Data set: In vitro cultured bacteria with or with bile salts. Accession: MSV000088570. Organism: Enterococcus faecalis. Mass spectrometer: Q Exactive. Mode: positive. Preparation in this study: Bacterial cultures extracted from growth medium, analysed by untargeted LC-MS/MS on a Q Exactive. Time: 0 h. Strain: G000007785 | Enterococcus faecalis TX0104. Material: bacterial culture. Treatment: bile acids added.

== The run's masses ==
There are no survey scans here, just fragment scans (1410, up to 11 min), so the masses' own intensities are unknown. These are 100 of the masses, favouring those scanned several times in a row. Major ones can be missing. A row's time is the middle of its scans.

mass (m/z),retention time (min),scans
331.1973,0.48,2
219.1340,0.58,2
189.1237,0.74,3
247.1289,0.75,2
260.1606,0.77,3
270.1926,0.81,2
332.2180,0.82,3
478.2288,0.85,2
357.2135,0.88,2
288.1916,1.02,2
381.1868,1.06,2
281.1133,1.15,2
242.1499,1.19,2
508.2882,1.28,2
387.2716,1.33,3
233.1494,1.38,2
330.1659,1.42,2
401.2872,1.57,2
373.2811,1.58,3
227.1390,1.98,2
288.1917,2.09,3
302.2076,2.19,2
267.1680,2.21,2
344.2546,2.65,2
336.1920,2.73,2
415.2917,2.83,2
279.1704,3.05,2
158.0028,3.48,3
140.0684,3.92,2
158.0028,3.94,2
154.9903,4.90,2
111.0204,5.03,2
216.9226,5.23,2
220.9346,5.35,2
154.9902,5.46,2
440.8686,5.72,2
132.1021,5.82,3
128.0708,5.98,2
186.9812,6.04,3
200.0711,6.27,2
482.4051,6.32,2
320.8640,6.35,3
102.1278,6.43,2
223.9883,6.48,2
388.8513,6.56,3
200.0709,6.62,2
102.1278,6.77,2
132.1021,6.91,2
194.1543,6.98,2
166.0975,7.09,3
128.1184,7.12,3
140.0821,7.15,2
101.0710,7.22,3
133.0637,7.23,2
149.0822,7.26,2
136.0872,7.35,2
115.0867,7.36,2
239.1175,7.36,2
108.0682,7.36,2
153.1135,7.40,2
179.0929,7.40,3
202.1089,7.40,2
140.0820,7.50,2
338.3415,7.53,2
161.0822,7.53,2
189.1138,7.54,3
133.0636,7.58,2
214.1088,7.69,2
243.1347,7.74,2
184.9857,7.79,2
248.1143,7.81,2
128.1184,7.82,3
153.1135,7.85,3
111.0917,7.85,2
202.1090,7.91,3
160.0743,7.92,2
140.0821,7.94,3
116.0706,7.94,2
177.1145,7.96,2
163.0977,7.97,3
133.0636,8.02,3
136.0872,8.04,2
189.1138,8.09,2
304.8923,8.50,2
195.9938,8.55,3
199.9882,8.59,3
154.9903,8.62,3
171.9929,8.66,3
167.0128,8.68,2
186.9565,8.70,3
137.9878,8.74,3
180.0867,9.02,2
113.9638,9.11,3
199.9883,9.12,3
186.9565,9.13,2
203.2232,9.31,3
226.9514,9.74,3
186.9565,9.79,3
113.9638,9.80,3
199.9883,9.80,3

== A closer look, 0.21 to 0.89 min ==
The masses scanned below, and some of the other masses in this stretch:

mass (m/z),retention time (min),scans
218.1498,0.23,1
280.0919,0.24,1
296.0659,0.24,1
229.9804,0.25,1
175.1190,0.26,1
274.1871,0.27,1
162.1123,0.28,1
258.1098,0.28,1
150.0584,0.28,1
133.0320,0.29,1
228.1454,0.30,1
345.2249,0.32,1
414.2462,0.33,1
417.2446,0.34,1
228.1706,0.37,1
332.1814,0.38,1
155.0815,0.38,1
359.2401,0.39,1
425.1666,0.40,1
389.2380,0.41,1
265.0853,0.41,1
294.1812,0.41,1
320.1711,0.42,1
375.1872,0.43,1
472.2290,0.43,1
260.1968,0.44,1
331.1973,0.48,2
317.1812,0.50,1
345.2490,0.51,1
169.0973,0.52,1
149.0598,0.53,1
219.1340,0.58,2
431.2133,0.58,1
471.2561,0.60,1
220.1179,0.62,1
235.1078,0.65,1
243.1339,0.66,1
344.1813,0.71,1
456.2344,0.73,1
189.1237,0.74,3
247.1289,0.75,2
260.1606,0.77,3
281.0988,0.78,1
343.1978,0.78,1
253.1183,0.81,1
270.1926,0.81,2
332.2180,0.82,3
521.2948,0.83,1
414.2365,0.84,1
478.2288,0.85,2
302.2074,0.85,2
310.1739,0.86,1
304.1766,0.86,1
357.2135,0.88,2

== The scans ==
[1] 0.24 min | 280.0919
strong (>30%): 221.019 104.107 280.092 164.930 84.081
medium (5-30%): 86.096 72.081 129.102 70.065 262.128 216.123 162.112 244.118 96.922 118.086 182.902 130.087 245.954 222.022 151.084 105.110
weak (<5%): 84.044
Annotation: [M+Na]+ of C8H20NO6P, probably Glycero-3-phosphocholine, C[N+](C)(C)CCOP(=O)([O-])OCC(O)CO. Likely class: Glycerophospholipids. A better scan would help confirm this.
Peak formulas, by exact mass: 70.065 = C4H8N+; 72.081 = C4H10N+; 84.044 = C4H6NO+; 84.081 = C5H10N+; 86.096 = C5H12N+; 104.107 = C5H14NO+ choline; 118.086 = C5H12NO2+; 130.087 = C6H12NO2+; 162.112 = C7H16NO3+; 221.019 = C5H11NaO6P+ (*CCOP(=O)([O-])OCC(O)CO); 280.092 = C8H20NNaO6P+ (precursor)
Candidates for C8H20NO6P [M+Na]+, with the chance of each: Glycero-3-phosphocholine, C[N+](C)(C)CCOP(=O)([O-])OCC(O)CO (0.84); something else (0.16)

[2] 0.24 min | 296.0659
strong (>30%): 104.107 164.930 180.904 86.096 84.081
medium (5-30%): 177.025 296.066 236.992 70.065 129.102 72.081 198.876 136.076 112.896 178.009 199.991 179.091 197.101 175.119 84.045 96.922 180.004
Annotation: Appears at about the same time as scan 1, and together they fit one molecule, C8H20NO6P, as [M+Na]+ there and [M+K]+ here. So this ion is probably C8H20KNO6P+.

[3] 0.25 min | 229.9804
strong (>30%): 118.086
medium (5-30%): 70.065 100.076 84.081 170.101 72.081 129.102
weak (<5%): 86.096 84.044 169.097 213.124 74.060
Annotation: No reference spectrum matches. Formula: undetermined.

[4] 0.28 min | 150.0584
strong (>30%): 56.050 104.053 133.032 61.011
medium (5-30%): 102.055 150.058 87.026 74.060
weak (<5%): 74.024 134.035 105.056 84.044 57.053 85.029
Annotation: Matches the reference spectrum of Methionine. Formula C5H11NO2S, ion [M+H]+, structure CSCCC(N)C(=O)O. (Organic acids and derivatives > Carboxylic acids and derivatives).
Peak formulas, by exact mass: 56.050 = C3H6N+ (loss of C2H6O2S); 61.011 = C2H5S+ (loss of C3H7NO2); 74.024 = C2H4NO2+ (loss of C3H8S); 74.060 = C3H8NO+ (loss of C2H4OS); 84.044 = C4H6NO+; 85.029 = C4H5O2+; 87.026 = C4H7S+ (loss of CH5NO2); 102.055 = C4H8NO2+ (loss of CH4S); 104.053 = C4H10NS+ (loss of CH2O2); 133.032 = C5H9O2S+ (loss of NH3); 150.058 = C5H12NO2S+ (precursor)

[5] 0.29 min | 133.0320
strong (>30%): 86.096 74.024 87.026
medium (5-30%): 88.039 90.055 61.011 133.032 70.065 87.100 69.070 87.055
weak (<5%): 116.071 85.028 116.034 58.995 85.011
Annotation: Elutes with scan 4, and together they fit one molecule, C5H11NO2S, as [M+H]+ there and [M+H-NH3]+ here. Without that clue: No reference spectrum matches. Formula: undetermined. Precursor loses CH2O2 to 87.026. Fragments with one fitting formula: 87.055 C3H7N2O+, 69.070 C5H9+.

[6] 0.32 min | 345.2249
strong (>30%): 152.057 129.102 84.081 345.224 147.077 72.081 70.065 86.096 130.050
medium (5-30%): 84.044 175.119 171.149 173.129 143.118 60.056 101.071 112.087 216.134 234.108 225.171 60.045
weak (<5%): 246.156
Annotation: Ion C14H29N6O4+, likely [M+H]+ of C14H28N6O4; structure open. A better scan would help confirm this.
Peak formulas, by exact mass: 60.045 = C2H6NO+; 70.065 = C4H8N+; 72.081 = C4H10N+; 84.044 = C4H6NO+; 84.081 = C5H10N+; 86.096 = C5H12N+; 101.071 = C4H9N2O+; 112.087 = C5H10N3+; 129.102 = C6H13N2O+; 130.050 = C5H8NO3+; 143.118 = C7H15N2O+; 147.077 = C5H11N2O3+; 152.057 = C5H6N5O+; 171.149 = C9H19N2O+; 173.129 = C8H17N2O2+; 175.119 = C6H15N4O2+; 216.134 = C9H18N3O3+; 225.171 = C11H21N4O+; 246.156 = C9H20N5O3+ (loss of C5H9NO); 345.224 = C14H29N6O4+ (precursor)

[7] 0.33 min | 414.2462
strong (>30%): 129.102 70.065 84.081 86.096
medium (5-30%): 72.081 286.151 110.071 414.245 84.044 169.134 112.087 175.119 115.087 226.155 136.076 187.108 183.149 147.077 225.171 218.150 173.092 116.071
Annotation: Ion formula probably C17H32N7O5+. This ion alone may not settle the call.
Peak formulas, by exact mass: 70.065 = C4H8N+; 72.081 = C4H10N+; 84.044 = C4H6NO+; 84.081 = C5H10N+; 86.096 = C5H12N+; 110.071 = C5H8N3+; 112.087 = C5H10N3+; 115.087 = C5H11N2O+; 116.071 = C5H10NO2+; 129.102 = C6H13N2O+; 136.076 = C8H10NO+; 147.077 = C5H11N2O3+; 169.134 = C9H17N2O+; 173.092 = C7H13N2O3+; 175.119 = C6H15N4O2+; 183.149 = C10H19N2O+; 187.108 = C8H15N2O3+; 218.150 = C9H20N3O3+; 225.171 = C11H21N4O+; 226.155 = C11H20N3O2+; 286.151 = C11H20N5O4+; 414.245 = C17H32N7O5+ (precursor)

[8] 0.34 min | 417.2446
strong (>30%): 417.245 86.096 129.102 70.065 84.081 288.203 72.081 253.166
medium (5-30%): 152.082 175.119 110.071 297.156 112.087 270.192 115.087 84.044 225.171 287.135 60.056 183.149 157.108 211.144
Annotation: Tentatively Ile-Arg-Glu, CCC(C)C(N)C(=O)NC(CCCN=C(N)N)C(=O)NC(CCC(=O)O)C(=O)O or a related isomer (C17H32N6O6, [M+H]+). Likely class: Polypeptides.
Peak formulas, by exact mass: 70.065 = C4H8N+; 72.081 = C4H10N+; 84.044 = C4H6NO+; 84.081 = C5H10N+; 86.096 = C5H12N+; 110.071 = C5H8N3+; 112.087 = C5H10N3+; 115.087 = C5H11N2O+; 129.102 = C6H13N2O+; 152.082 = C7H10N3O+; 157.108 = C6H13N4O+; 175.119 = C6H15N4O2+; 183.149 = C10H19N2O+; 211.144 = C11H19N2O2+; 225.171 = C11H21N4O+; 270.192 = C12H24N5O2+; 287.135 = C11H19N4O5+; 288.203 = C12H26N5O3+; 297.156 = C13H21N4O4+; 417.245 = C17H33N6O6+ (precursor)

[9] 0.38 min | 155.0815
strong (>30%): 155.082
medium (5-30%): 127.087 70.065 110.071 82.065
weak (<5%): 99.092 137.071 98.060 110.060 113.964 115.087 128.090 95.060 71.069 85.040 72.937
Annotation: Likely Cyclo-prolylglycine, O=C1NCC(=O)N2CCCC12 or a close isomer (C7H10N2O2, [M+H]+). Likely class: Carboxylic acids and derivatives.
Peak formulas, by exact mass: 70.065 = C4H8N+ (loss of C3H3NO2); 82.065 = C5H8N+ (loss of C2H3NO2); 95.060 = C5H7N2+ (loss of C2H4O2); 98.060 = C5H8NO+ (loss of C2H3NO); 99.092 = C5H11N2+ (loss of C2O2); 110.060 = C6H8NO+ (loss of CH3NO); 127.087 = C6H11N2O+ (loss of CO); 137.071 = C7H9N2O+ (loss of H2O); 155.082 = C7H11N2O2+ (precursor)

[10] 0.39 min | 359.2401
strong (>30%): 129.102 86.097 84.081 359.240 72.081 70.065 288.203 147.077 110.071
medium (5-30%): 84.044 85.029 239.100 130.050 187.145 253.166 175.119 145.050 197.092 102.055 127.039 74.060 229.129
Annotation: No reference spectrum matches. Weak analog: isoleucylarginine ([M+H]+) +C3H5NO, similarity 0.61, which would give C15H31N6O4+. Candidate ion formulas, none certain: C15H31N6O4+ 0.74. Top candidate: [M+H]+ of C15H30N6O4. Assuming C15H31N6O4+: assigned ions: 288.203 C12H26N5O3+, 253.166 C12H21N4O2+, 229.129 C9H17N4O3+, 197.092 C9H13N2O3+, 187.145 C9H19N2O2+, 175.119 C6H15N4O2+, 147.077 C5H11N2O3+, 145.050 C6H9O4+, 130.050 C5H8NO3+, 129.102 C6H13N2O+, 127.039 C6H7O3+, 110.071 C5H8N3+, 102.055 C4H8NO2+, 86.097 C5H12N+, 85.029 C4H5O2+, 84.081 C5H10N+, 84.044 C4H6NO+, 74.060 C3H8NO+, 72.081 C4H10N+, 70.065 C4H8N+.

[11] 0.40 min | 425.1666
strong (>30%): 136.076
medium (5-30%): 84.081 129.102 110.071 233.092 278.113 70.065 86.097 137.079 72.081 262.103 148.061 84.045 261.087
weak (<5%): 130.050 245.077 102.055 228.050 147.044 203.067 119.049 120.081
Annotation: Tentatively Tyr-Asn-Glu, NC(=O)CC(NC(=O)C(N)Cc1ccc(O)cc1)C(=O)NC(CCC(=O)O)C(=O)O or a related isomer (C18H24N4O8, [M+H]+).
Peak formulas, by exact mass: 70.065 = C4H8N+; 72.081 = C4H10N+; 84.045 = C4H6NO+; 84.081 = C5H10N+; 86.097 = C5H12N+; 102.055 = C4H8NO2+; 110.071 = C5H8N3+; 129.102 = C6H13N2O+; 130.050 = C5H8NO3+; 136.076 = C8H10NO+; 147.044 = C9H7O2+; 148.061 = C5H10NO4+; 228.050 = C9H10NO6+; 233.092 = C12H13N2O3+; 245.077 = C9H13N2O6+; 261.087 = C13H13N2O4+; 262.103 = C9H16N3O6+; 278.113 = C13H16N3O4+

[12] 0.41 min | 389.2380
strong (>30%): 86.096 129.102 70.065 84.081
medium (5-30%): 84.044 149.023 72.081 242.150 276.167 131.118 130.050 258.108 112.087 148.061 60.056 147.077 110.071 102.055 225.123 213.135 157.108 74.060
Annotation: Tentatively Lys-Glu-Ile, CCC(C)C(NC(=O)C(CCC(=O)O)NC(=O)C(N)CCCCN)C(=O)O or a related isomer (C17H32N4O6, [M+H]+).
Peak formulas, by exact mass: 70.065 = C4H8N+; 72.081 = C4H10N+; 74.060 = C3H8NO+; 84.044 = C4H6NO+; 84.081 = C5H10N+; 86.096 = C5H12N+; 102.055 = C4H8NO2+; 110.071 = C5H8N3+; 112.087 = C5H10N3+; 129.102 = C6H13N2O+; 130.050 = C5H8NO3+; 131.118 = C6H15N2O+; 147.077 = C5H11N2O3+; 148.061 = C5H10NO4+; 149.023 = C8H5O3+; 157.108 = C6H13N4O+; 213.135 = C9H17N4O2+; 225.123 = C11H17N2O3+; 242.150 = C11H20N3O3+; 258.108 = C10H16N3O5+

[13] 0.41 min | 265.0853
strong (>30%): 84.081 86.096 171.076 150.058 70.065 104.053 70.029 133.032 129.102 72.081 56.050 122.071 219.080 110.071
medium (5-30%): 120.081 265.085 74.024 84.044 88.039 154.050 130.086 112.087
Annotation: Tentatively CSCCC(NC(=O)CC(N)C(=O)O)C(=O)O or a related isomer (C9H16N2O5S, [M+H]+).
Peak formulas, by exact mass: 56.050 = C3H6N+; 70.029 = C3H4NO+; 70.065 = C4H8N+; 72.081 = C4H10N+; 74.024 = C2H4NO2+; 84.044 = C4H6NO+; 84.081 = C5H10N+; 86.096 = C5H12N+; 88.039 = C3H6NO2+; 104.053 = C4H10NS+; 120.081 = C8H10N+; 129.102 = C6H13N2O+; 130.086 = C6H12NO2+; 133.032 = C5H9O2S+; 150.058 = C5H12NO2S+; 154.050 = C7H8NO3+; 171.076 = C7H11N2O3+ (loss of C2H6O2S); 219.080 = C8H15N2O3S+ (loss of CH2O2); 265.085 = C9H17N2O5S+ (precursor)
Candidates for C9H16N2O5S [M+H]+, with the chance of each: CSCCC(NC(=O)CC(N)C(=O)O)C(=O)O (0.38); Asp-Met, CSCCC(NC(=O)C(N)CC(=O)O)C(=O)O (0.13); Methionyl-Aspartate, CSCCC(N)C(=O)NC(CC(=O)O)C(=O)O (0.06); something else (0.43)

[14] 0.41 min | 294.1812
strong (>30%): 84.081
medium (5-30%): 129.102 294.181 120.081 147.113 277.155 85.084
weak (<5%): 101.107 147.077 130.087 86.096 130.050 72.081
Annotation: Tentatively Lysylphenylalanine, NCCCCC(N)C(=O)NC(Cc1ccccc1)C(=O)O or a related isomer (C15H23N3O3, [M+H]+). Likely class: Carboxylic acids and derivatives.
Peak formulas, by exact mass: 84.081 = C5H10N+; 101.107 = C5H13N2+; 120.081 = C8H10N+; 129.102 = C6H13N2O+; 147.077 = C5H11N2O3+; 147.113 = C6H15N2O2+; 277.155 = C15H21N2O3+ (loss of NH3); 294.181 = C15H24N3O3+ (precursor)

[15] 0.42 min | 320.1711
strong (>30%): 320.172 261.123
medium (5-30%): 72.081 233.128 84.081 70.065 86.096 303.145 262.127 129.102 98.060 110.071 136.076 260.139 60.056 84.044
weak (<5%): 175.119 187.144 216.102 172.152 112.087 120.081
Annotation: Likely N=C(N)NCCCC1NC(=O)C(Cc2ccc(O)cc2)NC1=O or a close isomer (C15H21N5O3, [M+H]+).
Peak formulas, by exact mass: 70.065 = C4H8N+; 72.081 = C4H10N+; 84.044 = C4H6NO+; 84.081 = C5H10N+; 86.096 = C5H12N+; 98.060 = C5H8NO+; 110.071 = C5H8N3+; 112.087 = C5H10N3+; 120.081 = C8H10N+; 129.102 = C6H13N2O+; 136.076 = C8H10NO+; 175.119 = C6H15N4O2+; 187.144 = C9H19N2O2+; 216.102 = C13H14NO2+; 233.128 = C13H17N2O2+ (loss of C2H5N3O); 260.139 = C14H18N3O2+ (loss of CH4N2O); 261.123 = C14H17N2O3+ (loss of CH5N3); 303.145 = C15H19N4O3+ (loss of NH3); 320.172 = C15H22N5O3+ (precursor)

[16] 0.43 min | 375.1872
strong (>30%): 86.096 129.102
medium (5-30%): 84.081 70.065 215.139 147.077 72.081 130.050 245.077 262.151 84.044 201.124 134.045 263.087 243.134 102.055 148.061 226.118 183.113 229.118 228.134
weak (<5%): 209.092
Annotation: Tentatively Ile-Glu-Asn, CCC(C)C(N)C(=O)NC(CCC(=O)O)C(=O)NC(CC(N)=O)C(=O)O or a related isomer (C15H26N4O7, [M+H]+).
Peak formulas, by exact mass: 70.065 = C4H8N+; 72.081 = C4H10N+; 84.044 = C4H6NO+; 84.081 = C5H10N+; 86.096 = C5H12N+; 102.055 = C4H8NO2+; 129.102 = C6H13N2O+; 130.050 = C5H8NO3+; 134.045 = C4H8NO4+; 147.077 = C5H11N2O3+; 148.061 = C5H10NO4+; 183.113 = C9H15N2O2+; 201.124 = C9H17N2O3+; 209.092 = C10H13N2O3+; 215.139 = C10H19N2O3+; 226.118 = C10H16N3O3+; 228.134 = C10H18N3O3+; 229.118 = C10H17N2O4+; 243.134 = C11H19N2O4+; 245.077 = C9H13N2O6+; 263.087 = C9H15N2O7+

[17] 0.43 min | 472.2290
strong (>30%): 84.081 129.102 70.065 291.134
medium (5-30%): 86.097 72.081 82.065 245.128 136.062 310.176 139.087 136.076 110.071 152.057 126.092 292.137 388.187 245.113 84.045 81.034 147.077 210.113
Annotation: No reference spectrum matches. Formula: undetermined. Precursor loses C6H10O5 to 310.176. Fragments with one fitting formula: 147.077 C5H11N2O3+, 139.087 C7H11N2O+, 136.076 C8H10NO+, 136.062 C5H6N5+, 129.102 C6H13N2O+, 126.092 C7H12NO+, 110.071 C5H8N3+, 86.097 C5H12N+, 84.081 C5H10N+, 84.045 C4H6NO+, 82.065 C5H8N+, 81.034 C5H5O+, 72.081 C4H10N+, 70.065 C4H8N+. Often a marker: 136.062 (protonated adenine), 86.097 (leucine or isoleucine immonium), 84.081 (lysine or pipecolate immonium); isomers are possible.

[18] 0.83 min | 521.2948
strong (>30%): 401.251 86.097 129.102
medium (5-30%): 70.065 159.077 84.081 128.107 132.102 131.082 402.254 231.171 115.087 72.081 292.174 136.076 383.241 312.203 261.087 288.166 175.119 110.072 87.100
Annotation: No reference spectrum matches. Formula: undetermined. Fragments with one fitting formula: 159.077 C6H11N2O3+, 136.076 C8H10NO+, 132.102 C6H14NO2+, 131.082 C5H11N2O2+, 129.102 C6H13N2O+, 128.107 C7H14NO+, 115.087 C5H11N2O+, 110.072 C5H8N3+, 86.097 C5H12N+, 84.081 C5H10N+, 72.081 C4H10N+, 70.065 C4H8N+. Often a marker: 86.097 (leucine or isoleucine immonium), 84.081 (lysine or pipecolate immonium), 70.065 (proline immonium); isomers are possible.

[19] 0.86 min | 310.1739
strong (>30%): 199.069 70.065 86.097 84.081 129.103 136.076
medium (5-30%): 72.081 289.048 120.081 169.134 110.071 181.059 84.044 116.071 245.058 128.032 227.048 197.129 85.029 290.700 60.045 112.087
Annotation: Ion formula probably C13H25N3NaO4+. A better scan would help confirm this.
Peak formulas, by exact mass: 60.045 = C2H6NO+; 70.065 = C4H8N+; 72.081 = C4H10N+; 84.044 = C4H6NO+; 84.081 = C5H10N+; 85.029 = C4H5O2+; 86.097 = C5H12N+; 110.071 = C5H8N3+; 112.087 = C5H10N3+; 116.071 = C5H10NO2+; 120.081 = C8H10N+; 128.032 = C3H7NNaO3+; 129.103 = C6H13N2O+; 136.076 = C8H10NO+; 169.134 = C9H17N2O+; 181.059 = C6H10N2NaO3+; 197.129 = C10H17N2O2+; 199.069 = C6H12N2NaO4+

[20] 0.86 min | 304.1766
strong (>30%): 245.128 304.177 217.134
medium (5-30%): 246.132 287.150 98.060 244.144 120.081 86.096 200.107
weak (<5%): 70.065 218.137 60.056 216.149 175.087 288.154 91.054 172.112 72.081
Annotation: Likely N=C(N)NCCCC1NC(=O)C(Cc2ccccc2)NC1=O or a close isomer (C15H21N5O2, [M+H]+).
Peak formulas, by exact mass: 70.065 = C4H8N+; 86.096 = C5H12N+; 98.060 = C5H8NO+; 120.081 = C8H10N+; 200.107 = C13H14NO+; 217.134 = C13H17N2O+ (loss of C2H5N3O); 244.144 = C14H18N3O+ (loss of CH4N2O); 245.128 = C14H17N2O2+ (loss of CH5N3); 287.150 = C15H19N4O2+ (loss of NH3); 304.177 = C15H22N5O2+ (precursor)

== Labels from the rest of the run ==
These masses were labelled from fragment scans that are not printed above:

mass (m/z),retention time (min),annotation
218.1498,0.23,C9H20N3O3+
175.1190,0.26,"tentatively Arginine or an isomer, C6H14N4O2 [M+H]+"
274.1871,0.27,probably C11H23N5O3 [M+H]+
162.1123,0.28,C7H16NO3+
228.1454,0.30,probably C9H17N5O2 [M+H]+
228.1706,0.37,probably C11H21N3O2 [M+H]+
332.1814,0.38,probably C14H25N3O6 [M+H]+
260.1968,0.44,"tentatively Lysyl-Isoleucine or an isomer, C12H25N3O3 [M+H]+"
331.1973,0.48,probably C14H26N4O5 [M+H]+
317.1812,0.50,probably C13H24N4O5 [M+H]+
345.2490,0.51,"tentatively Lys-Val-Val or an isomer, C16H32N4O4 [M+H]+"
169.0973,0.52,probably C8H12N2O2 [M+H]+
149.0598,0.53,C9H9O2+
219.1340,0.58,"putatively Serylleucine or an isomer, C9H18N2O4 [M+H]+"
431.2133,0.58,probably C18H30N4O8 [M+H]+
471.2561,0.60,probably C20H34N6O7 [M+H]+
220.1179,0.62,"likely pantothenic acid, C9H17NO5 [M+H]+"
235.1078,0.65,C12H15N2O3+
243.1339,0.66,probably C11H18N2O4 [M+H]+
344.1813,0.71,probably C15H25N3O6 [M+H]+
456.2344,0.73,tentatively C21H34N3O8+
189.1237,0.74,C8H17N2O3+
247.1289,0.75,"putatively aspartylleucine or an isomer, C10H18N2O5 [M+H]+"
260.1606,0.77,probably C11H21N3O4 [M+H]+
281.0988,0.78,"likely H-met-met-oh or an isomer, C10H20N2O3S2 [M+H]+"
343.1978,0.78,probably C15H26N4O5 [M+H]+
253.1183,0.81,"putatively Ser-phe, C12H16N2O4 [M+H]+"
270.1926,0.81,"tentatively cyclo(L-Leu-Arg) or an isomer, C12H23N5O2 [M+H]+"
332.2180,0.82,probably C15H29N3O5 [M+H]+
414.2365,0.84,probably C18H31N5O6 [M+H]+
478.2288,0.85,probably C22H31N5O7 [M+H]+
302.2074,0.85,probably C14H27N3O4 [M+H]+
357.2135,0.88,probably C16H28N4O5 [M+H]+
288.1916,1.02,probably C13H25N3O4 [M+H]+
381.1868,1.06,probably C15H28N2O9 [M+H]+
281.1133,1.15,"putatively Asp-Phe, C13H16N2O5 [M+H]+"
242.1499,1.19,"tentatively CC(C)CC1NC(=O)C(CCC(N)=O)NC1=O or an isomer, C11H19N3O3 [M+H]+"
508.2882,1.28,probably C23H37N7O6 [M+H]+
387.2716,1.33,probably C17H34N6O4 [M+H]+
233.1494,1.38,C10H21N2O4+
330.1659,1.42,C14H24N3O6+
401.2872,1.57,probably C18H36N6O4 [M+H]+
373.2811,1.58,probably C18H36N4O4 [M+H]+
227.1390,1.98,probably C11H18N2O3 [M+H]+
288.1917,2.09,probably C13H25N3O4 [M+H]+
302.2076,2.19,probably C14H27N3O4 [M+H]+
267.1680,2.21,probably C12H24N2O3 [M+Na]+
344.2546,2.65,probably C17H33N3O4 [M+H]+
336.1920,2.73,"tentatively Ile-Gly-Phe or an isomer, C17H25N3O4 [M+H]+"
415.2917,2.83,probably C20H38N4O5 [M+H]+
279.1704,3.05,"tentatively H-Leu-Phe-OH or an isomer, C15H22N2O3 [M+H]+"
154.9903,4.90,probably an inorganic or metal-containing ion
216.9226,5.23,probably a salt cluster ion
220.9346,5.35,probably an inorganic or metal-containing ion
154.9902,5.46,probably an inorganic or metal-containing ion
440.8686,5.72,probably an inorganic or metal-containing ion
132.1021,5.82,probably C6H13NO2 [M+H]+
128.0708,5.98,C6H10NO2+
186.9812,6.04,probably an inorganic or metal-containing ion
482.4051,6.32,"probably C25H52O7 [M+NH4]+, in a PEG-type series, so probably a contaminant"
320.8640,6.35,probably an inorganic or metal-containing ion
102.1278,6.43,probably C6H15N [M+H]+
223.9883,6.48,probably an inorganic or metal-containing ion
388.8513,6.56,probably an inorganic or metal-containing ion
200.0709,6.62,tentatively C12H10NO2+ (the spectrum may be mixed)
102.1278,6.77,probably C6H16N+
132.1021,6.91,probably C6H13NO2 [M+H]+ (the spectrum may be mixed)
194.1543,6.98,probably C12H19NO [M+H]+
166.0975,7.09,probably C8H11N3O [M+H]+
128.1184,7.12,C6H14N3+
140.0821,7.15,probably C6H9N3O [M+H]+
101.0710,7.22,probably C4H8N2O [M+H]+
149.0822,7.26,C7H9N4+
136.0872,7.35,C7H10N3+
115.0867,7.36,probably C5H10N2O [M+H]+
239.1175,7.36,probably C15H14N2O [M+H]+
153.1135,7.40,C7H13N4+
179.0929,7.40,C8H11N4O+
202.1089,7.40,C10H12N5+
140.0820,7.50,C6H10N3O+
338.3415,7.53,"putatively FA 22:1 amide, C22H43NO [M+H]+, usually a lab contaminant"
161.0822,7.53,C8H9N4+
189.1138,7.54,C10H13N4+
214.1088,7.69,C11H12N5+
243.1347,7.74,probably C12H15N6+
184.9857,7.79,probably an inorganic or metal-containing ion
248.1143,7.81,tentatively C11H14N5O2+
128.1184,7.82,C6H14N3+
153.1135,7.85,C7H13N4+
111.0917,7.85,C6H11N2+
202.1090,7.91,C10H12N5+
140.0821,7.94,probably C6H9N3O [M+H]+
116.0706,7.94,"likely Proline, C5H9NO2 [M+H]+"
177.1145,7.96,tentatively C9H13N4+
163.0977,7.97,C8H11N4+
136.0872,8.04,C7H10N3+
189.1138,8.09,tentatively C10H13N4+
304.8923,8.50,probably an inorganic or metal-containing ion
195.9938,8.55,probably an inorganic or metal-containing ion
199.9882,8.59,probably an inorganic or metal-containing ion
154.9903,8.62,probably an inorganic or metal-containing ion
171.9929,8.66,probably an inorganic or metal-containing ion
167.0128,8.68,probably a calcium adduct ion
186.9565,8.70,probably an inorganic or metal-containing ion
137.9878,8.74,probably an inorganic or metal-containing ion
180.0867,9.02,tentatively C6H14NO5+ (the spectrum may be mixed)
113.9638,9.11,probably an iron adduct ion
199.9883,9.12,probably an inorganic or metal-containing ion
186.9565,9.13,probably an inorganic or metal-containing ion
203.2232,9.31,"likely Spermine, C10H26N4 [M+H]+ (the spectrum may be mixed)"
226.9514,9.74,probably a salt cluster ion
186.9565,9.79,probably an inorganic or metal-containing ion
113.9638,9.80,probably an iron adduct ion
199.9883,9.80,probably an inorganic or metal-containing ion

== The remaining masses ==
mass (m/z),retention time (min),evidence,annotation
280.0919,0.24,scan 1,"likely Glycero-3-phosphocholine, C8H20NO6P [M+Na]+"
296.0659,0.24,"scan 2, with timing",probably [M+K]+ of the molecule that gives 280.0919 (likely Glycero-3-phosphocholine)
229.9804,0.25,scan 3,unknown
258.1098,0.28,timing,probably [M+H]+ of the molecule that gives 280.0919 (likely Glycero-3-phosphocholine)
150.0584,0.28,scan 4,"putatively Methionine, C5H11NO2S [M+H]+"
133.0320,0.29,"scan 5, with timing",probably [M+H-NH3]+ of the molecule that gives 150.0584 (putatively Methionine)
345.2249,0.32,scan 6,probably C14H28N6O4 [M+H]+
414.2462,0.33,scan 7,tentatively C17H32N7O5+
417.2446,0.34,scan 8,"tentatively Ile-Arg-Glu or an isomer, C17H32N6O6 [M+H]+"
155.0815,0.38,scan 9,"likely Cyclo-prolylglycine or an isomer, C7H10N2O2 [M+H]+"
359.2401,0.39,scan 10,unknown
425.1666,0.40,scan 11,"tentatively Tyr-Asn-Glu or an isomer, C18H24N4O8 [M+H]+"
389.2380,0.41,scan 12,"tentatively Lys-Glu-Ile or an isomer, C17H32N4O6 [M+H]+"
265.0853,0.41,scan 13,"tentatively CSCCC(NC(=O)CC(N)C(=O)O)C(=O)O or an isomer, C9H16N2O5S [M+H]+"
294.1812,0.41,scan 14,"tentatively Lysylphenylalanine or an isomer, C15H23N3O3 [M+H]+"
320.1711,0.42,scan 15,"likely N=C(N)NCCCC1NC(=O)C(Cc2ccc(O)cc2)NC1=O or an isomer, C15H21N5O3 [M+H]+"
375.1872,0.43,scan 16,"tentatively Ile-Glu-Asn or an isomer, C15H26N4O7 [M+H]+"
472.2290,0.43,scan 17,unknown
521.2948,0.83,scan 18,unknown
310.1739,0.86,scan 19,tentatively C13H25N3NaO4+
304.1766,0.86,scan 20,"likely N=C(N)NCCCC1NC(=O)C(Cc2ccccc2)NC1=O or an isomer, C15H21N5O2 [M+H]+"
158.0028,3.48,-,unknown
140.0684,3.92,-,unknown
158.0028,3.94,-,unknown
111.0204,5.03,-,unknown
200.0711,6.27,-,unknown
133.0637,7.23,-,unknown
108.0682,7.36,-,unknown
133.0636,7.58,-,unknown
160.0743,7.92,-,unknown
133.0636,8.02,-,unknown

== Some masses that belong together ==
- At 0.24 min, 3 masses probably come from one molecule, likely Glycero-3-phosphocholine (C8H20NO6P): 280.0919 [M+Na]+, 258.1098 [M+H]+ and 296.0659 [M+K]+.
- At 0.28 min, 2 masses probably come from one molecule, putatively Methionine (C5H11NO2S): 150.0584 [M+H]+ and 133.0320 [M+H-NH3]+.